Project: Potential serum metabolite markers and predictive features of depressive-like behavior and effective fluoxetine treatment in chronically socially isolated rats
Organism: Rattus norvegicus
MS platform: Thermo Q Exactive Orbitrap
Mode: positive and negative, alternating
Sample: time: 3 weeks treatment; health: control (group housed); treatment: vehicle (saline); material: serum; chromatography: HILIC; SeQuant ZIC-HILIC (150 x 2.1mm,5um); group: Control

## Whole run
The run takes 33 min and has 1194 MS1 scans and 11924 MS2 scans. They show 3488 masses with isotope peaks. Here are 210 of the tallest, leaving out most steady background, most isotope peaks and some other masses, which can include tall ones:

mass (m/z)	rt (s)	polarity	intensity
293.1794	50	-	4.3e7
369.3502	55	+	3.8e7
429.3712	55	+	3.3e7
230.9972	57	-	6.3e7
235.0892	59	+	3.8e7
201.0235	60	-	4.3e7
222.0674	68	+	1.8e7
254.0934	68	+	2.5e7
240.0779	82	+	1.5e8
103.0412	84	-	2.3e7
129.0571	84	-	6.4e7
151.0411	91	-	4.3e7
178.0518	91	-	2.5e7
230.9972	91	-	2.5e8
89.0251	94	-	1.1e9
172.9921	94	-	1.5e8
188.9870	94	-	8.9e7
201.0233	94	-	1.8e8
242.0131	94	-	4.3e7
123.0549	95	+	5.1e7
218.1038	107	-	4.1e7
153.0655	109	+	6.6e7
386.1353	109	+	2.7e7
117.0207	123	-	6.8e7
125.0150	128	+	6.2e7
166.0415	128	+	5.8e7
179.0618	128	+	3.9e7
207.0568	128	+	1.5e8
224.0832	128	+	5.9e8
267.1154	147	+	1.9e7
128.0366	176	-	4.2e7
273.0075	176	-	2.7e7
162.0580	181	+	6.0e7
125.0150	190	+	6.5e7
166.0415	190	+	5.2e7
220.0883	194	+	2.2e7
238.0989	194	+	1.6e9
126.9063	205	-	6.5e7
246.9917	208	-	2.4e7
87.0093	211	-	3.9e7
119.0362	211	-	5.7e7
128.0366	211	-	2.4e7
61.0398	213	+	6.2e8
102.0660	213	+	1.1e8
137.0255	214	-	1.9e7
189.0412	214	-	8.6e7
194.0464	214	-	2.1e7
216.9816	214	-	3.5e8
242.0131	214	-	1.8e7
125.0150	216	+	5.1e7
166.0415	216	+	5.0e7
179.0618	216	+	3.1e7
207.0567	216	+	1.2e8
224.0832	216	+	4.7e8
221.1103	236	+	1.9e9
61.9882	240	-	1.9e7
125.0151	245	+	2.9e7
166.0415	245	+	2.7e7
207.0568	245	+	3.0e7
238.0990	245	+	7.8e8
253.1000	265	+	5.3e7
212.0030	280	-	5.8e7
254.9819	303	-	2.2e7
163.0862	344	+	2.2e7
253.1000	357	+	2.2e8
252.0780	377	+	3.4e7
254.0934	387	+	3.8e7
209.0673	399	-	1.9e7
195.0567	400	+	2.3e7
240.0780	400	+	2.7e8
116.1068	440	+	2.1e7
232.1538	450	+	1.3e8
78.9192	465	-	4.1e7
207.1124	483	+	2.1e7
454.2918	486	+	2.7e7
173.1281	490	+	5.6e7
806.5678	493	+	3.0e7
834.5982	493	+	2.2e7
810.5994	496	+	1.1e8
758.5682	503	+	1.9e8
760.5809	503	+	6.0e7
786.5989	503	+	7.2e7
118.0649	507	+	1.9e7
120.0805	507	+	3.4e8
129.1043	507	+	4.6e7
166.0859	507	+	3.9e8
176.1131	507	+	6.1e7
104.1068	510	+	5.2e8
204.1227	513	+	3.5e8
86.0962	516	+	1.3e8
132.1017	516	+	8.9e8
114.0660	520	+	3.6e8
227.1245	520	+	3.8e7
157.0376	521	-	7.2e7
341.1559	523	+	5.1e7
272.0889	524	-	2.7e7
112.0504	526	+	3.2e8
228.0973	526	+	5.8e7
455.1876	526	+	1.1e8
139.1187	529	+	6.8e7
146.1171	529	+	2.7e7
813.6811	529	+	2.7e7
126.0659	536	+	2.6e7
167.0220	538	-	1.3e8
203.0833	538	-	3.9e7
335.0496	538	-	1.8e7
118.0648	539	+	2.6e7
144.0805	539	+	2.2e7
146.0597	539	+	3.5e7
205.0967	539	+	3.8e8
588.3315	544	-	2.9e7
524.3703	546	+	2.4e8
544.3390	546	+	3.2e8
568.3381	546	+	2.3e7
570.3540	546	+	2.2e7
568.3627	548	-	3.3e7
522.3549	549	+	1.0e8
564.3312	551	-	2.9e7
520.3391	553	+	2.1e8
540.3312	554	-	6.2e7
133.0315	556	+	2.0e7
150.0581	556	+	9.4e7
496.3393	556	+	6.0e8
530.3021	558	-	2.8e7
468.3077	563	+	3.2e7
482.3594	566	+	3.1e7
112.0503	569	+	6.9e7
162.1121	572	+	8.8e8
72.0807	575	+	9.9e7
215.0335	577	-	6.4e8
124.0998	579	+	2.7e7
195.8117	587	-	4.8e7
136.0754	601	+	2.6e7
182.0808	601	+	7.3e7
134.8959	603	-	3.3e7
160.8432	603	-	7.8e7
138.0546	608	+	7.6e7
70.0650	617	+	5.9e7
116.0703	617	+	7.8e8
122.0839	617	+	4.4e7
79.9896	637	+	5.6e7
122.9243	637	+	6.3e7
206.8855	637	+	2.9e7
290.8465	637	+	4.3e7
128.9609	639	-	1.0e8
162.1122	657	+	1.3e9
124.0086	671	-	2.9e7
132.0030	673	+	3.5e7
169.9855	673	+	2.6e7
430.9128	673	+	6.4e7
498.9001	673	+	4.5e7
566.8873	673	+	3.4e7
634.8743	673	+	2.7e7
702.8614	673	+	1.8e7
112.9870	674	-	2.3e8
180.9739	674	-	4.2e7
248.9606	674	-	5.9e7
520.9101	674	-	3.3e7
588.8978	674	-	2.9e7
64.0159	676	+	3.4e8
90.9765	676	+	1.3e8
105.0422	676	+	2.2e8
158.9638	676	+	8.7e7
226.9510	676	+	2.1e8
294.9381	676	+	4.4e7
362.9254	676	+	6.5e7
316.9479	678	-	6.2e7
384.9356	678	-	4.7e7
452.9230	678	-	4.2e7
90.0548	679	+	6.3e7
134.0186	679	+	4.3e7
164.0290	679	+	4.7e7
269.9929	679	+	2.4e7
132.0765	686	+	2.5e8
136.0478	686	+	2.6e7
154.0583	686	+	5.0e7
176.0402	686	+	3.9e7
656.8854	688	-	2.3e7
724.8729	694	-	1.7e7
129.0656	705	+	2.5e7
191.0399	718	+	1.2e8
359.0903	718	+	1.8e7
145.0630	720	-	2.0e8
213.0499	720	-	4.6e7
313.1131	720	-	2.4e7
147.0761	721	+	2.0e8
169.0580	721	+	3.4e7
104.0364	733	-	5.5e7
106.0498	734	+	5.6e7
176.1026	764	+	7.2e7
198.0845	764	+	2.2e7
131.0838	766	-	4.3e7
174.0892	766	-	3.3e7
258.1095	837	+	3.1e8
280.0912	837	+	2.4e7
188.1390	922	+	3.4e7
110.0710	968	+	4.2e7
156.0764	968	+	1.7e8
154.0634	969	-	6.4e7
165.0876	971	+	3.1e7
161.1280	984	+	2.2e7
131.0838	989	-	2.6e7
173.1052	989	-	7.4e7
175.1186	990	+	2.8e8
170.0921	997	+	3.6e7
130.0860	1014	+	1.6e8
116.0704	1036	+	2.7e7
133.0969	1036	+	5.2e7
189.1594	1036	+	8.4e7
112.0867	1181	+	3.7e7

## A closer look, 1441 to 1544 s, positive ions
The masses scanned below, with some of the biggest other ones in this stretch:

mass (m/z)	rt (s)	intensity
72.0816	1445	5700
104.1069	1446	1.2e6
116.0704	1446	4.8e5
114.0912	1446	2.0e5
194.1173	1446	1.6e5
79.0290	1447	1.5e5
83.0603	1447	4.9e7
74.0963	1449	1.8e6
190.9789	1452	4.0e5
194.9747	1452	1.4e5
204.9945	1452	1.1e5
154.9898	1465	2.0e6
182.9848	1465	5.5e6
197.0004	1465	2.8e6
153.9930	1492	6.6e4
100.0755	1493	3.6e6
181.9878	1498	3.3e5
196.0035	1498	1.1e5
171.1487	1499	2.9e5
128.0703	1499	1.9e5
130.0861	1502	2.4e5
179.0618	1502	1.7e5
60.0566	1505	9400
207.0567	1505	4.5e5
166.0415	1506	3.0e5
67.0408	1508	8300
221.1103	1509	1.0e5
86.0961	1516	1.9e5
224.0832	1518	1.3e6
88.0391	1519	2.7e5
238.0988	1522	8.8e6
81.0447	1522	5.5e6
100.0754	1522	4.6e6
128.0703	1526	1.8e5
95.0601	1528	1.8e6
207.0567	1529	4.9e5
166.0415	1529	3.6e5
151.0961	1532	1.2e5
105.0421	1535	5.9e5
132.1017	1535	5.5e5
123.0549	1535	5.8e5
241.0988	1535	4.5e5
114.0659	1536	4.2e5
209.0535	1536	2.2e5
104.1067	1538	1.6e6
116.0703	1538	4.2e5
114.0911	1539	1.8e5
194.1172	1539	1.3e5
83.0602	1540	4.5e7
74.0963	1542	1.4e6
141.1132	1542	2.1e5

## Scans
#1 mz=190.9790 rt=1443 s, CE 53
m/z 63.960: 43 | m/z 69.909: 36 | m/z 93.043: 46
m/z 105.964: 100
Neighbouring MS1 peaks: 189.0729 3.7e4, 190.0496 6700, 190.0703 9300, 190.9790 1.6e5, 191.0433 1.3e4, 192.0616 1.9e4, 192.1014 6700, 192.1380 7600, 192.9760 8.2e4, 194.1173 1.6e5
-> Likely inorganic or metal-containing ion.

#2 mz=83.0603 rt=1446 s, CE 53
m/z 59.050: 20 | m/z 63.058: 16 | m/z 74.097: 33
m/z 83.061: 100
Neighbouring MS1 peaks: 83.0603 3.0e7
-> Best ion formula, uncertain: C4H7N2+.

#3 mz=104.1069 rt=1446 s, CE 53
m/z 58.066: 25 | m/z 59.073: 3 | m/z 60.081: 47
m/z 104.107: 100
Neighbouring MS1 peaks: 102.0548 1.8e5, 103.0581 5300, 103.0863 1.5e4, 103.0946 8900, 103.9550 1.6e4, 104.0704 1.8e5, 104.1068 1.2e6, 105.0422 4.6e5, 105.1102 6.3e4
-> Tentatively Choline, C[N+](C)(C)CCO (C5H14NO, [M]+).
Structure candidates for C5H14NO [M]+, most likely first: Choline, C[N+](C)(C)CCO (67%) | not listed (33%)
Annotated peaks: 104.107 precursor | 60.081 C3H10N+ (C2H4O lost) | 58.066 C3H8N+ (C2H6O lost)

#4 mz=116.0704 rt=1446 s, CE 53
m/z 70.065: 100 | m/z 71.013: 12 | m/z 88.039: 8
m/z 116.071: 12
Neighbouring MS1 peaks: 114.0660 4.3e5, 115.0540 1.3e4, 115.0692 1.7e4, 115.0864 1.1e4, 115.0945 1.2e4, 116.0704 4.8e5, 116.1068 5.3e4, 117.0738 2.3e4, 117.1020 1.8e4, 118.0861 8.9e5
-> Tentatively Proline, O=C(O)C1CCCN1 (C5H9NO2, [M+H]+).
Structure candidates for C5H9NO2 [M+H]+, most likely first: Proline, O=C(O)C1CCCN1 (59%) | not listed (41%)
Annotated peaks: 116.071 precursor | 88.039 C3H6NO2+ (C2H4 lost) | 71.013 C3H3O2+ (C2H7N lost) | 70.065 C4H8N+ (CH2O2 lost)

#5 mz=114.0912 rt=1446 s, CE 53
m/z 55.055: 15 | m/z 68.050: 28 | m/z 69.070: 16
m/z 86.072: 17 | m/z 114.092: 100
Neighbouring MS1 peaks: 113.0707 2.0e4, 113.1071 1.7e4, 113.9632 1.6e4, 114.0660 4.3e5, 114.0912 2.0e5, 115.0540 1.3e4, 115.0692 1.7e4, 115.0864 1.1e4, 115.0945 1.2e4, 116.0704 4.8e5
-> Ion C6H12NO+, likely [M+H]+ of C6H11NO; structure open. The spectrum may be mixed.
Structure candidates for C6H11NO [M+H]+, most likely first: Caprolactam, OC1=NCCCCC1 (34%) | Cyclohexanone oxime, ON=C1CCCCC1 (4%) | 2-[(Z)-but-2-en-2-yl]iminoethanol, CC=C(C)N=CCO (4%) | not listed (58%)
Annotated peaks: 114.092 precursor | 69.070 C5H9+ (CH3NO lost) | 68.050 C4H6N+ (C2H6O lost) | 55.055 C4H7+ (C2H5NO lost)

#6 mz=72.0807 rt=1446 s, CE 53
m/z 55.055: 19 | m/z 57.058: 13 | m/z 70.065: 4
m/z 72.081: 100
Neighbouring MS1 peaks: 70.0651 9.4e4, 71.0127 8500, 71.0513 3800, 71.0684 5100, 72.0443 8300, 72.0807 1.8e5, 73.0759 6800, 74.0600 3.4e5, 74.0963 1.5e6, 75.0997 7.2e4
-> Ion C4H10N+, likely [M+H]+ of C4H9N; structure open.
Structure candidates for C4H9N [M+H]+, most likely first: Pyrrolidine, C1CCNC1 (13%) | N-methylprop-2-en-1-amine, C=CCNC (4%) | not listed (83%)
Annotated peaks: 72.081 precursor | 55.055 C4H7+ (NH3 lost)

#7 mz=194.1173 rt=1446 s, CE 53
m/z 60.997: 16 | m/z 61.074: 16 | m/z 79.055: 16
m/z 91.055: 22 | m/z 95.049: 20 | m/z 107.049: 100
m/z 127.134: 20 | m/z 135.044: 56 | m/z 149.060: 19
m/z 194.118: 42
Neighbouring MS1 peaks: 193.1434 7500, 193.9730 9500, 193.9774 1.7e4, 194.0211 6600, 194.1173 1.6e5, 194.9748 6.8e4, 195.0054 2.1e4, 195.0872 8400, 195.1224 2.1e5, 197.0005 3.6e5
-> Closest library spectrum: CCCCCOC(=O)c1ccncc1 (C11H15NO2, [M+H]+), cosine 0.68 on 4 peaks; too weak to name it. Losses from the precursor: C2H7N to 149.060, C3H9N to 135.044.

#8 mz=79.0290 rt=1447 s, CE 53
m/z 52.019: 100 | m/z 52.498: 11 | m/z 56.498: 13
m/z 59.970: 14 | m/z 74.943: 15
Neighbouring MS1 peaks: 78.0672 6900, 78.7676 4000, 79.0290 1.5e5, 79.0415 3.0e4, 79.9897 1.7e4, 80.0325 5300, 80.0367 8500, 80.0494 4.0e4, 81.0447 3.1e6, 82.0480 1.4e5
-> Ion C4H3N2+, likely [M+H]+ of C4H2N2; structure open.
Structure candidates for C4H2N2 [M+H]+, most likely first: fumaronitrile, N#CC=CC#N (12%) | not listed (88%)
Annotated peaks: 52.019 C3H2N+ (HCN lost)

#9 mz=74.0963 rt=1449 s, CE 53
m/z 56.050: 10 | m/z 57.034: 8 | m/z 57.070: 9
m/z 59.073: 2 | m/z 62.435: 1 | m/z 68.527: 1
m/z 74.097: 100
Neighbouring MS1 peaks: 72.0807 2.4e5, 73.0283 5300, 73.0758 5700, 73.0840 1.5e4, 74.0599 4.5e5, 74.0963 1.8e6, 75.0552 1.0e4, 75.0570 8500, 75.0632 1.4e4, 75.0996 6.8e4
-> The ion is C4H12N+.

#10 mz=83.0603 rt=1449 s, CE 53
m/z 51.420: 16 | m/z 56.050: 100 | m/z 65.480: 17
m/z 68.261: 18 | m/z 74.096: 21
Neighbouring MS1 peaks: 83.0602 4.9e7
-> Ion C4H7N2+, likely [M+H]+ of C4H6N2; structure open.
Structure candidates for C4H6N2 [M+H]+, most likely first: Fomepizole, Cc1cn[nH]c1 (21%) | 4-methylimidazole, Cc1cnc[nH]1 (7%) | not listed (72%)
Annotated peaks: 56.050 C3H6N+ (HCN lost)

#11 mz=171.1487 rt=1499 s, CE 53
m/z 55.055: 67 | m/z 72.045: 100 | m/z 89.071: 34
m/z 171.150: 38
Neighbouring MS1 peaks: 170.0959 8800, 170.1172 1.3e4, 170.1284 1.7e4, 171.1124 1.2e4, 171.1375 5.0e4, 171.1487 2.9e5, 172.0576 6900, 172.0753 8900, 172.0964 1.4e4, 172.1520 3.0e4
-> Ion C9H19N2O+, likely [M+H]+ of C9H18N2O; structure open.
Structure candidates for C9H18N2O [M+H]+, most likely first: 3-Cyclohexyl-1,1-dimethylurea, CN(C)C(=O)NC1CCCCC1 (33%) | N,N,4,4,6-pentamethyl-5,6-dihydro-1,3-oxazin-2-amine, CC1CC(C)(C)N=C(N(C)C)O1 (5%) | not listed (62%)
Annotated peaks: 171.150 precursor | 89.071 C3H9N2O+ (C6H10 lost) | 72.045 C3H6NO+ (C6H13N lost) | 55.055 C4H7+ (C5H12N2O lost)

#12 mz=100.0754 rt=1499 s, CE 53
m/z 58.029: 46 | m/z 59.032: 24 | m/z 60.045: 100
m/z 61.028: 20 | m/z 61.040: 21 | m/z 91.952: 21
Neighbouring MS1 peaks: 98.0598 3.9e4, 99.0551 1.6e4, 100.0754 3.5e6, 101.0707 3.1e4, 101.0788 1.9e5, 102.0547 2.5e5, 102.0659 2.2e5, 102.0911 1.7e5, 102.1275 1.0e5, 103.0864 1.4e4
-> The ion is C5H10NO+.
Annotated peaks: 60.045 C2H6NO+ (C3H4 lost) | 58.029 C2H4NO+ (C3H6 lost)

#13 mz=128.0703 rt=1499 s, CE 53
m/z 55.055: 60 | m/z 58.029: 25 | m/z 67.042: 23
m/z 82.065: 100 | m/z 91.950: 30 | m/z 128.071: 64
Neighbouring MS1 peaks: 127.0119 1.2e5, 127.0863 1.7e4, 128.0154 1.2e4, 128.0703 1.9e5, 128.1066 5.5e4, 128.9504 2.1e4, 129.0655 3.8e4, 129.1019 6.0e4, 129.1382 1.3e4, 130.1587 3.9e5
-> The ion is C6H10NO2+.
Structure candidates for C6H9NO2 [M+H]+, most likely first: 4-Methylene-proline, C=C1CNC(C(=O)O)C1 (12%) | Baikiain, O=C(O)C1CC=CCN1 (6%) | 4-methyl-2-pyrroline-5-carboxylic acid, CC1C=CNC1C(=O)O (6%) | 1,2,3,4-tetrahydropyridine-2-carboxylic acid, O=C(O)C1CCC=CN1 (6%) | not listed (70%)
Annotated peaks: 128.071 precursor | 82.065 C5H8N+ (CH2O2 lost) | 58.029 C2H4NO+ (C4H6O lost) | 55.055 C4H7+ (C2H3NO2 lost)

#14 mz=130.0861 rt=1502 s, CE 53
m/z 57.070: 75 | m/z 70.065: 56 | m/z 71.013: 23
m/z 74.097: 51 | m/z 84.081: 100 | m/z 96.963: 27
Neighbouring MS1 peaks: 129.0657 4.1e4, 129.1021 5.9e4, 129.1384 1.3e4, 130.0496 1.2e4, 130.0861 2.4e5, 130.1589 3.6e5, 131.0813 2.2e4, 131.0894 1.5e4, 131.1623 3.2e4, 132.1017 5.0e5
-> Ion C6H12NO2+, likely [M+H]+ of C6H11NO2; structure open.
Structure candidates for C6H11NO2 [M+H]+, most likely first: 2-iminohexanoic acid, CCCCC(=N)C(=O)O (4%) | 2-imino-3-methylpentanoic acid, CCC(C)C(=N)C(=O)O (4%) | Pipecolic acid, O=C(O)C1CCCCN1 (3%) | not listed (89%)
Annotated peaks: 84.081 C5H10N+ (CH2O2 lost) | 74.097 C4H12N+ (C2O2 lost) | 71.013 C3H3O2+ (C3H9N lost) | 70.065 C4H8N+ (C2H4O2 lost) | 57.070 C4H9+ (C2H3NO2 lost)

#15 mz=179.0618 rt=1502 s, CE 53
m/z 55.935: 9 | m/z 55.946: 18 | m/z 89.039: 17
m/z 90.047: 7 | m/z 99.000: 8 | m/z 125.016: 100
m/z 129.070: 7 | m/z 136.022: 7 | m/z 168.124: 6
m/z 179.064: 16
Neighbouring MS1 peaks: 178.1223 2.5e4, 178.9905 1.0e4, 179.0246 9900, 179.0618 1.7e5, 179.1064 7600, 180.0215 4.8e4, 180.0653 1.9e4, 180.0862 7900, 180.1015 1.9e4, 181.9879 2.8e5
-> The ion is C11H12Cl+.
Annotated peaks: 179.064 precursor | 129.070 C10H9+ (CH3Cl lost) | 125.016 C7H6Cl+ (C4H6 lost) | 99.000 C5H4Cl+ (C6H8 lost) | 89.039 C7H5+ (C4H7Cl lost)

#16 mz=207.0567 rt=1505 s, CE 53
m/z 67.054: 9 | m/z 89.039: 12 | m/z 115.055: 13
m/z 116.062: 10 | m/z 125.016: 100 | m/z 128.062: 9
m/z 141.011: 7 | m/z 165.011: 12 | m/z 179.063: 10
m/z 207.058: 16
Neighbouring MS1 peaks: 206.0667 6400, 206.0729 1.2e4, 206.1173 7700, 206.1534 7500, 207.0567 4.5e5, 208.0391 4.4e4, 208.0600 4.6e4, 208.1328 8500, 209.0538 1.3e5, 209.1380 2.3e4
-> The ion is C12H12ClO+.
Annotated peaks: 207.058 precursor | 179.063 C11H12Cl+ (CO lost) | 165.011 C9H6ClO+ (C3H6 lost) | 141.011 C7H6ClO+ (C5H6 lost) | 125.016 C7H6Cl+ (C5H6O lost) | 116.062 C9H8+• | 115.055 C9H7+ (C3H5ClO lost) | 89.039 C7H5+ (C5H7ClO lost) | 67.054 C5H7+ (C7H5ClO lost)

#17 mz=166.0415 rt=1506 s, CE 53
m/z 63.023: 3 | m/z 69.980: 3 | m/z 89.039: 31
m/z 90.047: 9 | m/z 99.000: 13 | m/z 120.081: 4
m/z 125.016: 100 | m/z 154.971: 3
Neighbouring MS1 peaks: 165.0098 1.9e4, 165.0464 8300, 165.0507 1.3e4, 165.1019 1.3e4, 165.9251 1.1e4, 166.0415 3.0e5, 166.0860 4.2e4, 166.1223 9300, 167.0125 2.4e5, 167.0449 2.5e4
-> The ion is C9H9ClN+. Likely class: Benzene and substituted derivatives.
Annotated peaks: 125.016 C7H6Cl+ (C2H3N lost) | 99.000 C5H4Cl+ (C4H5N lost) | 89.039 C7H5+ (C2H4ClN lost)

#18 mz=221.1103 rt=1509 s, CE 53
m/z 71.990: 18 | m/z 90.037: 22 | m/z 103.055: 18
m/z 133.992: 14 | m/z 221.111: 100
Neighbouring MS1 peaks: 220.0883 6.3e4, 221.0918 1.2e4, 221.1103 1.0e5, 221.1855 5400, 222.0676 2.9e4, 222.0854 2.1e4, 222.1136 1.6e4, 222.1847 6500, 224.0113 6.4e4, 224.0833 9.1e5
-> Best structure, with high confidence: Xylazine, Cc1cccc(C)c1NC1=NCCCS1 (C12H16N2S, [M+H]+).
Structure candidates for C12H16N2S [M+H]+, most likely first: Xylazine, Cc1cccc(C)c1NC1=NCCCS1 (94%) | not listed (6%)
Annotated peaks: 221.111 precursor | 103.055 C8H7+ (C4H10N2S lost) | 90.037 C3H8NS+ (C9H9N lost) | 71.990 C2H2NS+ (C10H15N lost)

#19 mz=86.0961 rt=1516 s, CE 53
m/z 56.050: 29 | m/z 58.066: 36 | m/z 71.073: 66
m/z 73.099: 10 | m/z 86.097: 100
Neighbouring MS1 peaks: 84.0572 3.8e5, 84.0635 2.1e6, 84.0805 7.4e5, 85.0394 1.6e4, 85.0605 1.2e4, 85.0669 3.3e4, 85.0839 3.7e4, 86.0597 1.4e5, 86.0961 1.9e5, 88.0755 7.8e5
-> The ion is C5H12N+. Likely class: Organonitrogen compounds.
Annotated peaks: 86.097 precursor | 58.066 C3H8N+ (C2H4 lost) | 56.050 C3H6N+ (C2H6 lost)

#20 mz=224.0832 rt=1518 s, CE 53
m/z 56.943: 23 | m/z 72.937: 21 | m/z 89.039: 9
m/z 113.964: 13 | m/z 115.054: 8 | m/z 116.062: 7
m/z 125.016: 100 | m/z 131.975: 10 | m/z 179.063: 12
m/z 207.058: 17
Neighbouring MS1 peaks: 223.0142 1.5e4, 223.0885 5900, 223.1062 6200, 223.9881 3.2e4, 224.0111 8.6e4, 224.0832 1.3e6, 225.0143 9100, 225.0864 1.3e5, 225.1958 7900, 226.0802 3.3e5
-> The ion is C12H15ClNO+. Likely class: Benzene and substituted derivatives.
Annotated peaks: 207.058 C12H12ClO+ (NH3 lost) | 179.063 C11H12Cl+ (CH3NO lost) | 125.016 C7H6Cl+ (C5H9NO lost) | 115.054 C9H7+ (C3H8ClNO lost) | 89.039 C7H5+ (C5H10ClNO lost)

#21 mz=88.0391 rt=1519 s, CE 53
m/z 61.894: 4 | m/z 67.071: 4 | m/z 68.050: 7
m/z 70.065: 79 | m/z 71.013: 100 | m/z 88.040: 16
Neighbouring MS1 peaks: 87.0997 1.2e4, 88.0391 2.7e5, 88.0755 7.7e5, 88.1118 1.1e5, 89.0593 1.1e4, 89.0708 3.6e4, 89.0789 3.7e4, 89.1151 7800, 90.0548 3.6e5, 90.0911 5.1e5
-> The ion is C3H6NO2+.
Annotated peaks: 88.040 precursor | 71.013 C3H3O2+ (NH3 lost)

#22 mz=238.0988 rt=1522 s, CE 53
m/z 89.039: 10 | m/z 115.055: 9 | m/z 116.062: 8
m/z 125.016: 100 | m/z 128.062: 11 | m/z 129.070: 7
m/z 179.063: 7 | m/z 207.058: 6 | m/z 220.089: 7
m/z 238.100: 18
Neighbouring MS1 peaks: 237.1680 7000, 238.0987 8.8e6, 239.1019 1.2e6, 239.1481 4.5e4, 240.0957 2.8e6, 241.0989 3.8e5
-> Ketamine, C13H16ClNO, [M+H]+, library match (level 2). SMILES C1(NC)(c2ccccc2Cl)CCCCC1=O.
Annotated peaks: 238.100 precursor | 129.070 C10H9+ (C3H8ClNO lost) | 128.062 C10H8+• | 125.016 C7H6Cl+ chlorobenzyl | 115.055 C9H7+ (C4H10ClNO lost) | 89.039 C7H5+ (C6H12ClNO lost)

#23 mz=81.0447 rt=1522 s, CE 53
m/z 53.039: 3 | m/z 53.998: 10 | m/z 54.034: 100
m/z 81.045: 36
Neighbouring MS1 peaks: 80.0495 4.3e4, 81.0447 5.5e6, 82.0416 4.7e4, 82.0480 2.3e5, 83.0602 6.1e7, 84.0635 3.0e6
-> Ion C4H5N2+, likely [M+H]+ of C4H4N2; structure open.
Structure candidates, most likely first: Pyrimidine, c1cncnc1 as [M+H]+ (18%) | 1H-imidazol-5-ylmethanol, OCc1cnc[nH]1 as [M+H-H2O]+ (7%) | Pyrazine, c1cnccn1 as [M+H]+ (3%) | not listed (72%)
Annotated peaks: 81.045 precursor | 54.034 C3H4N+ (HCN lost)

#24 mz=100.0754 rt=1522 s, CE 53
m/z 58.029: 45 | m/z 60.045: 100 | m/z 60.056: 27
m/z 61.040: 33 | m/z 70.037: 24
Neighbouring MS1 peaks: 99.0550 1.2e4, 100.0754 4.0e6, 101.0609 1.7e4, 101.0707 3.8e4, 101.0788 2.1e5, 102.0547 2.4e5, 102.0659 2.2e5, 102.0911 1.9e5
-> The ion is C5H10NO+.
Annotated peaks: 60.045 C2H6NO+ (C3H4 lost) | 58.029 C2H4NO+ (C3H6 lost)

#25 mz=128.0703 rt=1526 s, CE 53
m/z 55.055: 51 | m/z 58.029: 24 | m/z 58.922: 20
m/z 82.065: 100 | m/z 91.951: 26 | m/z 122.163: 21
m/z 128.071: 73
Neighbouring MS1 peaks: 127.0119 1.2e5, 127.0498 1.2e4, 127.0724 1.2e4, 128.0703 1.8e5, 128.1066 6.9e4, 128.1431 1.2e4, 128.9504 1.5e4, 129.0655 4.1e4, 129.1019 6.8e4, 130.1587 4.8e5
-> The ion is C6H10NO2+.
Structure candidates for C6H9NO2 [M+H]+, most likely first: 2,3,4,5-tetrahydropyridine-2-carboxylic acid, O=C(O)C1CCCC=N1 (17%) | 4-Methylene-proline, C=C1CNC(C(=O)O)C1 (12%) | 4-methyl-2-pyrroline-5-carboxylic acid, CC1C=CNC1C(=O)O (10%) | not listed (61%)
Annotated peaks: 128.071 precursor | 82.065 C5H8N+ (CH2O2 lost) | 58.029 C2H4NO+ (C4H6O lost) | 55.055 C4H7+ (C2H3NO2 lost)

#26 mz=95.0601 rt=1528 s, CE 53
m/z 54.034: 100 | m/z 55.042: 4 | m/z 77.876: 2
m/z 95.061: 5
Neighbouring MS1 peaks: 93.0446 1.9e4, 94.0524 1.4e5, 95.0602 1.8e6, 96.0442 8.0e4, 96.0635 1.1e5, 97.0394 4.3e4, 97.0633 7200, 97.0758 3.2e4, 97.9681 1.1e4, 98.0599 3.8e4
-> The ion is C5H7N2+.
Annotated peaks: 95.061 precursor | 54.034 C3H4N+ (C2H3N lost)

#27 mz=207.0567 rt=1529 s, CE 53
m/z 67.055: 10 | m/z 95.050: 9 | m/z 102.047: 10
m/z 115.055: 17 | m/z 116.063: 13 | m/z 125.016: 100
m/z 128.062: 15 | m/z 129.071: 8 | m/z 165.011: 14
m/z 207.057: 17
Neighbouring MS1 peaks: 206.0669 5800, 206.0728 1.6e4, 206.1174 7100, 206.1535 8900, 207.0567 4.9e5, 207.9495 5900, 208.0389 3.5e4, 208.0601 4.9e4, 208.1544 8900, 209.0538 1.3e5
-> The ion is C12H12ClO+.
Annotated peaks: 207.057 precursor | 165.011 C9H6ClO+ (C3H6 lost) | 129.071 C10H9+ (C2H3ClO lost) | 128.062 C10H8+• | 125.016 C7H6Cl+ (C5H6O lost) | 116.063 C9H8+• | 115.055 C9H7+ (C3H5ClO lost) | 102.047 C8H6+• | 95.050 C6H7O+ (C6H5Cl lost) | 67.055 C5H7+ (C7H5ClO lost)

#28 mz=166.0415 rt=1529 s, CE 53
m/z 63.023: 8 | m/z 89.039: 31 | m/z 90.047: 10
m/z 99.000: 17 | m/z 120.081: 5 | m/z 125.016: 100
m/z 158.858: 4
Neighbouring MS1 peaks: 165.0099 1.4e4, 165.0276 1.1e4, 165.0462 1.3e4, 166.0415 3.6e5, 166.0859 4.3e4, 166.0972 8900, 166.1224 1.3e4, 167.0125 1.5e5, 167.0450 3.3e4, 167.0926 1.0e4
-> The ion is C9H9ClN+. Likely class: Benzene and substituted derivatives.
Annotated peaks: 125.016 C7H6Cl+ (C2H3N lost) | 99.000 C5H4Cl+ (C4H5N lost) | 90.047 C7H6+• | 89.039 C7H5+ (C2H4ClN lost) | 63.023 C5H3+ (C4H6ClN lost)

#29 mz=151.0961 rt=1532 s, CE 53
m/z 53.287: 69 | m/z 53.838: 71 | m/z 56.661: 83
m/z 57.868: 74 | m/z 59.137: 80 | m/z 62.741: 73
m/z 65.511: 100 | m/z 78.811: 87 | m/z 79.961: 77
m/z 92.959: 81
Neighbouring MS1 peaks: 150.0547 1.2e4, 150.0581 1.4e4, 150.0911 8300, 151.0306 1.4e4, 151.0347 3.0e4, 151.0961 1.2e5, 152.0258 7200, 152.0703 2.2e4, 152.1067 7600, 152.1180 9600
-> The ion is C6H15O4+. This scan alone may not settle the call. Much of the strong signal is not assigned to this ion.

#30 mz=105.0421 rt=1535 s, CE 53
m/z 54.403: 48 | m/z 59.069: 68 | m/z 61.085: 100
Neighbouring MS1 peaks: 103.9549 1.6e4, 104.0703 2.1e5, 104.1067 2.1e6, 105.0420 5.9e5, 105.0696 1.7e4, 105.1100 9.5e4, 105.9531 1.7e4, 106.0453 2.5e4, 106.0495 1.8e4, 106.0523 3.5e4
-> The ion is C4H6N2Na+. Another ion of the same compound would help confirm this.

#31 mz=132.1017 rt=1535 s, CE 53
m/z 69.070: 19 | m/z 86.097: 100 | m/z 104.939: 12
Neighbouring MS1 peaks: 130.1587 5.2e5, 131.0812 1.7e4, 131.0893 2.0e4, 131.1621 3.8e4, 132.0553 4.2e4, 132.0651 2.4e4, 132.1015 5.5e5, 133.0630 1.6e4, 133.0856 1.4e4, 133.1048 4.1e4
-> Ion C6H14NO2+, likely [M+H]+ of C6H13NO2; structure open. Likely class: Carboxylic acids and derivatives.
Structure candidates for C6H13NO2 [M+H]+, most likely first: Isoleucine, CCC(C)C(N)C(=O)O (47%) | Leucine, CC(C)CC(N)C(=O)O (15%) | 2-hydroxy-3-methylpentanamide, CCC(C)C(O)C(N)=O (7%) | not listed (31%)
Annotated peaks: 86.097 C5H12N+ (CH2O2 lost) | 69.070 C5H9+ (CH5NO2 lost)

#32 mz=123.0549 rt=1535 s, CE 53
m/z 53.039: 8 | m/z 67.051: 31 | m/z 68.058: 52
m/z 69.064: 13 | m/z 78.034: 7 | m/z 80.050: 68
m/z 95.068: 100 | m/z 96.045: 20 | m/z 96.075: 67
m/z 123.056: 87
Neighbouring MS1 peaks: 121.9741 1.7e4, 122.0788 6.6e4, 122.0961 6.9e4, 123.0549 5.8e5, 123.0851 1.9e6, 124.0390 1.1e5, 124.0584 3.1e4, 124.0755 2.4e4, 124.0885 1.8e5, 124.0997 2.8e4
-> The ion is C6H7N2O+. The spectrum may be mixed.

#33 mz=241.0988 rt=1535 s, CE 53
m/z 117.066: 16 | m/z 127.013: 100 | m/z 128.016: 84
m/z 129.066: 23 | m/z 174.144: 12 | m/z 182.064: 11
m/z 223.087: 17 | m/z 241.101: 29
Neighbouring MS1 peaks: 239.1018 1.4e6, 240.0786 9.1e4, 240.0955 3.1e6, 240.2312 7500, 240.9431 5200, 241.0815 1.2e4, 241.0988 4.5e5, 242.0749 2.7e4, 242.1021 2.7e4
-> No annotation.

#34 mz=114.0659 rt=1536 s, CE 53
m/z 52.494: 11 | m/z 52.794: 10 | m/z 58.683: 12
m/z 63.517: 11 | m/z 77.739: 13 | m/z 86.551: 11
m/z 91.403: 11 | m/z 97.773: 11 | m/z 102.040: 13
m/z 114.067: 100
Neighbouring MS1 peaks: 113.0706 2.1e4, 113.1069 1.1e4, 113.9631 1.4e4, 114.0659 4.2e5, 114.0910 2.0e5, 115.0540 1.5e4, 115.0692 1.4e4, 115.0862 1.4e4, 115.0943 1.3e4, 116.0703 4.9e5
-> Best ion formula, uncertain: C4H8N3O+. This scan alone may not settle the call.

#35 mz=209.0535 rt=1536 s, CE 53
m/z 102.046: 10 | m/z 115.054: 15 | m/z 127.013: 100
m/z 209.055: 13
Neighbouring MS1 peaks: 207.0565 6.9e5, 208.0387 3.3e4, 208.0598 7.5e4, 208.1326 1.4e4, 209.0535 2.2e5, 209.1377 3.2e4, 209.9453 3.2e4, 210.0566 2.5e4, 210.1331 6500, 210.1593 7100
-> The ion is C12H12ClO+. The selected precursor is its M+2 isotope peak.

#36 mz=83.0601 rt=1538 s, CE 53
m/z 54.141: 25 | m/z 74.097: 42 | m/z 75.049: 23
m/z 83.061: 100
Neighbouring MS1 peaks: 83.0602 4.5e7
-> The ion is C4H7N2+. This scan alone may not settle the call.

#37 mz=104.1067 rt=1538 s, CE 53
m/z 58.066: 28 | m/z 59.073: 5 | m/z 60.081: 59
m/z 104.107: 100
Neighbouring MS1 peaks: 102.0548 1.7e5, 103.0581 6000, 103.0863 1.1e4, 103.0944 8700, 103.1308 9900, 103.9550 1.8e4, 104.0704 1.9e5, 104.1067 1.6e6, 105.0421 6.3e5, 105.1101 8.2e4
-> Tentatively Choline, C[N+](C)(C)CCO (C5H14NO, [M]+).
Structure candidates for C5H14NO [M]+, most likely first: Choline, C[N+](C)(C)CCO (67%) | not listed (33%)
Annotated peaks: 104.107 precursor | 60.081 C3H10N+ (C2H4O lost) | 58.066 C3H8N+ (C2H6O lost)

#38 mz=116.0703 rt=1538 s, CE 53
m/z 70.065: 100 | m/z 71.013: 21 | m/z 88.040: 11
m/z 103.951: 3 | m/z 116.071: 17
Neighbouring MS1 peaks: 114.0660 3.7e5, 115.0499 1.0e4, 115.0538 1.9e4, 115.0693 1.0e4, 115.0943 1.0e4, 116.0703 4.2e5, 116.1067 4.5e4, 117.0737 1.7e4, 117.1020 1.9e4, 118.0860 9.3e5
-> Tentatively Proline, O=C(O)C1CCCN1 (C5H9NO2, [M+H]+).
Structure candidates for C5H9NO2 [M+H]+, most likely first: Proline, O=C(O)C1CCCN1 (59%) | not listed (41%)
Annotated peaks: 116.071 precursor | 88.040 C3H6NO2+ (C2H4 lost) | 71.013 C3H3O2+ (C2H7N lost) | 70.065 C4H8N+ (CH2O2 lost)

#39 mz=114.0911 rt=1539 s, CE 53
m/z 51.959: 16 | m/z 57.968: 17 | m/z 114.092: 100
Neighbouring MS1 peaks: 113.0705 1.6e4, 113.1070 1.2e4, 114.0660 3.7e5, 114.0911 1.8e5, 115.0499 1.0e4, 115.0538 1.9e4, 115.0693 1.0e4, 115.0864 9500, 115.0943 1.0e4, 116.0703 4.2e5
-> Best ion formula, uncertain: C6H12NO+. This scan alone may not settle the call. The spectrum may be mixed.

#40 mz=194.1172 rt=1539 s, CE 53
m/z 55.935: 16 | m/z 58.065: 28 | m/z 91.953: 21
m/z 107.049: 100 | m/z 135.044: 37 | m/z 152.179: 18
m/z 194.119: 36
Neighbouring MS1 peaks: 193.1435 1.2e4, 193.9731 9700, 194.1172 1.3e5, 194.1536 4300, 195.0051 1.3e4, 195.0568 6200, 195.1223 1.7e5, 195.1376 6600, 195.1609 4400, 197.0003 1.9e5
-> Losses from the precursor: C3H9N to 135.044.

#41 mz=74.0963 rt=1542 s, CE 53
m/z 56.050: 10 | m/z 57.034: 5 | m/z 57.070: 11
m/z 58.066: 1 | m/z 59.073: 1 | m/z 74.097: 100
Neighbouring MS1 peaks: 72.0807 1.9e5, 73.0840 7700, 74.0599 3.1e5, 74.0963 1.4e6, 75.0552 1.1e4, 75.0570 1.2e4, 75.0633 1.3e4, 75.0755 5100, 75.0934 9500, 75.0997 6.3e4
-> Best ion formula, uncertain: C4H12N+.

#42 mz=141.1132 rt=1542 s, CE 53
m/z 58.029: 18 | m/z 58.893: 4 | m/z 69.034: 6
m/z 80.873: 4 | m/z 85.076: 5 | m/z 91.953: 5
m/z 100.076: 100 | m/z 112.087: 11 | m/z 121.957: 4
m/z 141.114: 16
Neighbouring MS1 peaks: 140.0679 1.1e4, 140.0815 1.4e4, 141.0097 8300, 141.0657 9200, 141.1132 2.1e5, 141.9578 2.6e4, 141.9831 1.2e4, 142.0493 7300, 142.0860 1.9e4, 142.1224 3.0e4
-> Best ion formula, uncertain: C6H13N4+. This scan alone may not settle the call. Much of the strong signal is not assigned to this ion.

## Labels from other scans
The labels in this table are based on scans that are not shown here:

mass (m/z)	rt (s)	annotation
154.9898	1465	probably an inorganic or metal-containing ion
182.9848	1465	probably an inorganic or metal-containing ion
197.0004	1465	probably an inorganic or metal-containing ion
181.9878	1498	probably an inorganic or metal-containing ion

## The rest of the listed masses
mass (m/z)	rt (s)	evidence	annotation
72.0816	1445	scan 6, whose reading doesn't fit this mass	no label
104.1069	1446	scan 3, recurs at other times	tentatively Choline, C5H14NO [M]+ (perhaps background, or a peak's tail)
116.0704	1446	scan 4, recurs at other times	tentatively Proline, C5H9NO2 [M+H]+ (perhaps background, or a peak's tail)
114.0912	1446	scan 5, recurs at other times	probably C6H11NO [M+H]+ (the spectrum may be mixed) (perhaps background, or a peak's tail)
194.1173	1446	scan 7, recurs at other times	no label (perhaps background, or a peak's tail)
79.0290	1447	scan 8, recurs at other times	probably C4H2N2 [M+H]+ (perhaps background, or a peak's tail)
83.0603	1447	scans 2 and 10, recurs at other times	probably C4H6N2 [M+H]+ (perhaps background, or a peak's tail)
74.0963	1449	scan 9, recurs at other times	probably C4H12N+ (perhaps background, or a peak's tail)
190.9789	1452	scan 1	probably an inorganic or metal-containing ion
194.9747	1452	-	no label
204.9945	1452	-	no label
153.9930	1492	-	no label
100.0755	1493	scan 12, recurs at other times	C5H10NO+ (perhaps background, or a peak's tail)
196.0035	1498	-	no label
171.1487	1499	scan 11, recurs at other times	probably C9H18N2O [M+H]+ (perhaps background, or a peak's tail)
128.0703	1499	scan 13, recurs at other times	C6H10NO2+ (perhaps background, or a peak's tail)
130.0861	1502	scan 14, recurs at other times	probably C6H11NO2 [M+H]+ (perhaps background, or a peak's tail)
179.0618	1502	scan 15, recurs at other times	C11H12Cl+ (perhaps background, or a peak's tail)
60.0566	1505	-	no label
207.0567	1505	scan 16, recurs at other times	C12H12ClO+ (perhaps background, or a peak's tail)
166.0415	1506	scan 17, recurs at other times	C9H9ClN+ (perhaps background, or a peak's tail)
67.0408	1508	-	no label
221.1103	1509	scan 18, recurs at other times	Xylazine, C12H16N2S [M+H]+ (perhaps background, or a peak's tail)
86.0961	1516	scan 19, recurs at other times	C5H12N+ (perhaps background, or a peak's tail)
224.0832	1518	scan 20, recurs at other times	C12H15ClNO+ (perhaps background, or a peak's tail)
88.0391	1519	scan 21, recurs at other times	C3H6NO2+ (perhaps background, or a peak's tail)
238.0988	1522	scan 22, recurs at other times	putatively Ketamine, C13H16ClNO [M+H]+ (perhaps background, or a peak's tail)
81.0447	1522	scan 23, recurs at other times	probably C4H4N2 [M+H]+ (perhaps background, or a peak's tail)
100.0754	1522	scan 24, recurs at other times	C5H10NO+ (perhaps background, or a peak's tail)
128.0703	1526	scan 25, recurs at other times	C6H10NO2+ (perhaps background, or a peak's tail)
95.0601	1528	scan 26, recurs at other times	C5H7N2+ (perhaps background, or a peak's tail)
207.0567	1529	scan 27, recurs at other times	C12H12ClO+ (perhaps background, or a peak's tail)
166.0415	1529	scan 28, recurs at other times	C9H9ClN+ (perhaps background, or a peak's tail)
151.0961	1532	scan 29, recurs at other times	probably C6H15O4+ (the spectrum may be mixed) (perhaps background, or a peak's tail)
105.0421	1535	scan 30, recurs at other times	probably C4H6N2Na+ (perhaps background, or a peak's tail)
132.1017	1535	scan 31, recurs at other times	probably C6H13NO2 [M+H]+ (perhaps background, or a peak's tail)
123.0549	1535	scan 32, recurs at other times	probably C6H7N2O+ (the spectrum may be mixed) (perhaps background, or a peak's tail)
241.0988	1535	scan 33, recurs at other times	no label (perhaps background, or a peak's tail)
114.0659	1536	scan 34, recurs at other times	tentatively C4H8N3O+ (perhaps background, or a peak's tail)
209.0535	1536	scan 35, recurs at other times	perhaps an isotope peak of C12H12ClO+ (perhaps background, or a peak's tail)
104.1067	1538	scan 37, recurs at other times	tentatively Choline, C5H14NO [M]+ (perhaps background, or a peak's tail)
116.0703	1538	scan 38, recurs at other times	tentatively Proline, C5H9NO2 [M+H]+ (perhaps background, or a peak's tail)
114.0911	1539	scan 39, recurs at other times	tentatively C6H12NO+ (the spectrum may be mixed) (perhaps background, or a peak's tail)
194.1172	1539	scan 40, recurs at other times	no label (perhaps background, or a peak's tail)
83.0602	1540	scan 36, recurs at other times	probably C4H7N2+ (perhaps background, or a peak's tail)
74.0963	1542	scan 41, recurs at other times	tentatively C4H12N+ (perhaps background, or a peak's tail)
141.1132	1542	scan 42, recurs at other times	tentatively C6H13N4+ (the spectrum may be mixed) (perhaps background, or a peak's tail)